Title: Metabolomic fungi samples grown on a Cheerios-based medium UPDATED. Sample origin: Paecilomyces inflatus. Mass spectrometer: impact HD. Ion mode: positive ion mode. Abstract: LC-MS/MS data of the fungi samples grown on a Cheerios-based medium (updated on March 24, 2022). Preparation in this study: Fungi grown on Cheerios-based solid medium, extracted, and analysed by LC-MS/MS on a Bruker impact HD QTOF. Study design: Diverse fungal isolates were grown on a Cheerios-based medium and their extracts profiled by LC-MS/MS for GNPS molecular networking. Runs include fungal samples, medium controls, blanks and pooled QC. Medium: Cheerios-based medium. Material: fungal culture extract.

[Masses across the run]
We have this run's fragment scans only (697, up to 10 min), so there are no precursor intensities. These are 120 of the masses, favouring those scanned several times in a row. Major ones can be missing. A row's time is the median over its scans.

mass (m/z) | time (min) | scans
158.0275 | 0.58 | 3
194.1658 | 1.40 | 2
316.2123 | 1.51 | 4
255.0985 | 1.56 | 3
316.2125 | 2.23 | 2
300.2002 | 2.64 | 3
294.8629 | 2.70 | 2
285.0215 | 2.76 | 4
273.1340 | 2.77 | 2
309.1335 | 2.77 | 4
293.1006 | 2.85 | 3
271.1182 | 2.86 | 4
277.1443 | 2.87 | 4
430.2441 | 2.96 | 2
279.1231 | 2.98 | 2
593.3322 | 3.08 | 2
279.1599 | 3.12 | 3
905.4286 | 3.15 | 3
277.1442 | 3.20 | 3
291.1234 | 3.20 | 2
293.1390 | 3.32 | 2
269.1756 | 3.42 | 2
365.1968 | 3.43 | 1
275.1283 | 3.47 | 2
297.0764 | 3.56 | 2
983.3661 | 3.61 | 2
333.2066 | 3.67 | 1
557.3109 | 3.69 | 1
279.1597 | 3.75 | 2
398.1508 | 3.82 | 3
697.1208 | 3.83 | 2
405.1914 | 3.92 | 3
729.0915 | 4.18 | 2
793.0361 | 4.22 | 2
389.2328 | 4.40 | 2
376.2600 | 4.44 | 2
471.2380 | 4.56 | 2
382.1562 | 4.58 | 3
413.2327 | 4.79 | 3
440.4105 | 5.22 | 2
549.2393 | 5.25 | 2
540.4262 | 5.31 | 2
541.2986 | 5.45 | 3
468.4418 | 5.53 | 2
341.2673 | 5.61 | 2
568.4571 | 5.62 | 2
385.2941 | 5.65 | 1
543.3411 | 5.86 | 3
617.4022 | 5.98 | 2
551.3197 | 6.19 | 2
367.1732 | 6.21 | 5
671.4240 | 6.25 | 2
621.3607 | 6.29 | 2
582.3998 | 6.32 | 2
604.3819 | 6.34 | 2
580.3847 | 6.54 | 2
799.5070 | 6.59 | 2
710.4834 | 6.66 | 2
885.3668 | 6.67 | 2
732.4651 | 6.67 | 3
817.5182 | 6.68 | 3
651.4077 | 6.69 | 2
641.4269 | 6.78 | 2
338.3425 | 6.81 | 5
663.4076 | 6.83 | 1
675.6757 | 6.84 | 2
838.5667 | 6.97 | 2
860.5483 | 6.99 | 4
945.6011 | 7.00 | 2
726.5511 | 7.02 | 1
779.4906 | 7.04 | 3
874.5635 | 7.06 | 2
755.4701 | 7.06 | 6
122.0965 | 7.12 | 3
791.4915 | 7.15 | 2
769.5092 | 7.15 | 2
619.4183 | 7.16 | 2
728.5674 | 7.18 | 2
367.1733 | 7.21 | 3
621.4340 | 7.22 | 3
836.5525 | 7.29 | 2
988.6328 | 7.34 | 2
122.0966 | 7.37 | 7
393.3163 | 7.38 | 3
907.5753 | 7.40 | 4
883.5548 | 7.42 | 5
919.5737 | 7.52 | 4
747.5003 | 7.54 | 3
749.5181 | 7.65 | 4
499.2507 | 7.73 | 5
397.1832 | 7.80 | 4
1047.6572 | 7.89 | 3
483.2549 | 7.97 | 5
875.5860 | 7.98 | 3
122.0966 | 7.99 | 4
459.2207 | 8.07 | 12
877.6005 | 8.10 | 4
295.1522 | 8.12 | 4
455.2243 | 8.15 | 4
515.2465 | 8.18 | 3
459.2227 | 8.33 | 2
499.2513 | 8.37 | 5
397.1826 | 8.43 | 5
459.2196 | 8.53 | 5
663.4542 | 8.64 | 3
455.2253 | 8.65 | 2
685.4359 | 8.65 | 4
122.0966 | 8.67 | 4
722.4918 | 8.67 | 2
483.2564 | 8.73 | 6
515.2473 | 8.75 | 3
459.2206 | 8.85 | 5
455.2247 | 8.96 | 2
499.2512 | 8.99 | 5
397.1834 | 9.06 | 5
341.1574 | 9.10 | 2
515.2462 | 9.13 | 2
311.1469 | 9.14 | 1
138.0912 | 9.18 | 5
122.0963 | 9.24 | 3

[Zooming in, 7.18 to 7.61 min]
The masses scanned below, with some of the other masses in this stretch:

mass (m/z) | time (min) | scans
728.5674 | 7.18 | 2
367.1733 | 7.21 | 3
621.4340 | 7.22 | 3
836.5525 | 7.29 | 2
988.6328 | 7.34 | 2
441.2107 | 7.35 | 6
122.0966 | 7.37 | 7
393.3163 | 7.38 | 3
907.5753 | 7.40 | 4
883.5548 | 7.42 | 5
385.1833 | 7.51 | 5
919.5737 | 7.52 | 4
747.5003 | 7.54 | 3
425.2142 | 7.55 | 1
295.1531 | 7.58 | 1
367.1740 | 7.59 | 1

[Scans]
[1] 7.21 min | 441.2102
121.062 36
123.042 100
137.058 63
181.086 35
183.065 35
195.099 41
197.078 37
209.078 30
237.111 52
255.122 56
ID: Ion C20H34NaO9+, likely [M+Na]+ of C20H34O9; structure open. A better scan would help confirm this. Confidence 0.76.

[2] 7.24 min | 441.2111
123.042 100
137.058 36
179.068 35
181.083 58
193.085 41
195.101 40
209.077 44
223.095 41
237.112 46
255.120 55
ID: Ion C20H34NaO9+, likely [M+Na]+ of C20H34O9; structure open. A better scan would help confirm this. Confidence 0.76.

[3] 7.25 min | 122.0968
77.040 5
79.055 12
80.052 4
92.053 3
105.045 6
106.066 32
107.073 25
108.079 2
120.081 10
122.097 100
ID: Ion C8H12N+, likely [M+H]+ of C8H11N; structure open. Confidence 0.89.
Chance of each structure for C8H11N [M+H]+:
2,4,6-Trimethylpyridine, Cc1cc(C)nc(C)c1: 21%
3,5-Xylidine, Cc1cc(C)cc(N)c1: 4%
2,3-Xylidine, Cc1cccc(N)c1C: 3%
2,4-Dimethylaniline, Cc1ccc(N)c(C)c1: 3%
something else: 69%

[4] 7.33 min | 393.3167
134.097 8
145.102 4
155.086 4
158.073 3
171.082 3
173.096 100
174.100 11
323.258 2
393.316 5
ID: Ion C28H41O+, likely [M+H]+ of C28H40O; structure open. Confidence 0.85.

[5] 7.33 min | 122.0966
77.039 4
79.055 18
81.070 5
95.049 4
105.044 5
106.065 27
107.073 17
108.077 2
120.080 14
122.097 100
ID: Ion C8H12N+, likely [M+H]+ of C8H11N; structure open. Confidence 0.93. Likely class: Pyridines and derivatives. A better scan would help confirm this.
Chance of each structure for C8H11N [M+H]+:
2,4,6-Trimethylpyridine, Cc1cc(C)nc(C)c1: 35%
2,3,6-trimethylpyridine, Cc1ccc(C)c(C)n1: 4%
something else: 61%

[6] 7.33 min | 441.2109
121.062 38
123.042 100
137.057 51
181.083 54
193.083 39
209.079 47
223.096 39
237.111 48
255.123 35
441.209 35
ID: Ion C20H34NaO9+, likely [M+Na]+ of C20H34O9; structure open. A better scan would help confirm this. Confidence 0.80.

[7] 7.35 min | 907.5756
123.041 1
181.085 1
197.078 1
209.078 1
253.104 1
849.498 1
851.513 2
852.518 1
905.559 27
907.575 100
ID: Ion formula probably C48H84NaO14+. A better scan would help confirm this.

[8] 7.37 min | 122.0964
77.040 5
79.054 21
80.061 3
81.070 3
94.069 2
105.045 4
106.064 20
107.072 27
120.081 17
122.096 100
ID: Ion C8H12N+, likely [M+H]+ of C8H11N; structure open. Confidence 0.89.
Chance of each structure for C8H11N [M+H]+:
2,4,6-Trimethylpyridine, Cc1cc(C)nc(C)c1: 21%
3,5-Xylidine, Cc1cc(C)cc(N)c1: 4%
2,3-Xylidine, Cc1cccc(N)c1C: 3%
2,4-Dimethylaniline, Cc1ccc(N)c(C)c1: 3%
something else: 69%

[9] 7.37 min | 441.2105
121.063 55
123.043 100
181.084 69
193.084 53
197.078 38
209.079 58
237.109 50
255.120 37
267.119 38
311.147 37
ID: Ion C20H34NaO9+, likely [M+Na]+ of C20H34O9; structure open. A better scan would help confirm this. Confidence 0.81.

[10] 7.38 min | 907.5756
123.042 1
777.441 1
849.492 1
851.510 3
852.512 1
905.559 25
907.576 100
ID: Ion formula probably C48H84NaO14+. A better scan would help confirm this.

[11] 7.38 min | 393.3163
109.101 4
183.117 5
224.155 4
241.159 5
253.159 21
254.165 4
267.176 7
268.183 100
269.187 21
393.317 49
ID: Ion C28H41O+, likely [M+H]+ of C28H40O; structure open. A better scan would help confirm this. Confidence 0.82.

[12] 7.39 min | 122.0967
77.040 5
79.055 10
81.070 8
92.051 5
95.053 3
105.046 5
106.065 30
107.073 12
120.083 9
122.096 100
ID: Ion C8H12N+, likely [M+H]+ of C8H11N; structure open. Confidence 0.93. Likely class: Pyridines and derivatives. A better scan would help confirm this.
Chance of each structure for C8H11N [M+H]+:
2,4,6-Trimethylpyridine, Cc1cc(C)nc(C)c1: 35%
2,3,6-trimethylpyridine, Cc1ccc(C)c(C)n1: 4%
something else: 61%

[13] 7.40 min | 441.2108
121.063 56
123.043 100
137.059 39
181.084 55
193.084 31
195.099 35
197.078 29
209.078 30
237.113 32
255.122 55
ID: Ion C20H34NaO9+, likely [M+Na]+ of C20H34O9; structure open. A better scan would help confirm this. Confidence 0.79.

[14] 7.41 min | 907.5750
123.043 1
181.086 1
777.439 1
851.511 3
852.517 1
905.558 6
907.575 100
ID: Ion formula probably C48H84NaO14+. A better scan would help confirm this.

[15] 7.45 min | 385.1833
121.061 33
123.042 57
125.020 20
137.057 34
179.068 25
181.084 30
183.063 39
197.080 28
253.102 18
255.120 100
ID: Ion formula probably C17H30NaO8+. Confidence 0.60.

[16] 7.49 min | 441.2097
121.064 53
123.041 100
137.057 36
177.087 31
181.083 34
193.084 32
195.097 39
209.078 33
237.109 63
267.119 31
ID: Ion C20H34NaO9+, likely [M+Na]+ of C20H34O9; structure open. A better scan would help confirm this. Confidence 0.81.

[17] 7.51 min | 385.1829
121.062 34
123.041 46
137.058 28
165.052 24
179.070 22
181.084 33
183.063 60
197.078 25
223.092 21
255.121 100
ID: Ion formula probably C17H30NaO8+. Confidence 0.60.

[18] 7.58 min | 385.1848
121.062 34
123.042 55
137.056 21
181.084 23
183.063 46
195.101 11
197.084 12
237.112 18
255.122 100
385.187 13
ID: Ion formula probably C17H30NaO8+. Confidence 0.60.

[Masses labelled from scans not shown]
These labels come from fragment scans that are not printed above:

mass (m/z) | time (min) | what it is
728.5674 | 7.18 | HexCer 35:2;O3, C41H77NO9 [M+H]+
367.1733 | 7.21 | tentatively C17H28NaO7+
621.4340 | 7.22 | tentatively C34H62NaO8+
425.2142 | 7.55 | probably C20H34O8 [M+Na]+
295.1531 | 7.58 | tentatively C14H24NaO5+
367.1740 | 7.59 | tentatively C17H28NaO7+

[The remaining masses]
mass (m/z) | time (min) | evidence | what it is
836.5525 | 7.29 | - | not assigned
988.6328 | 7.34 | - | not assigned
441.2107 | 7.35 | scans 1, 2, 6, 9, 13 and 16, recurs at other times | probably C20H34O9 [M+Na]+ (perhaps background, or a peak's tail)
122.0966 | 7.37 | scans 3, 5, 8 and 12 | probably C8H11N [M+H]+
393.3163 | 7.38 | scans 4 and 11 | probably C28H40O [M+H]+
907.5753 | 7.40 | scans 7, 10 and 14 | tentatively C48H84NaO14+
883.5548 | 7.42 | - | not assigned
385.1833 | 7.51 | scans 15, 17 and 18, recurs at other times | tentatively C17H30NaO8+ (perhaps background, or a peak's tail)
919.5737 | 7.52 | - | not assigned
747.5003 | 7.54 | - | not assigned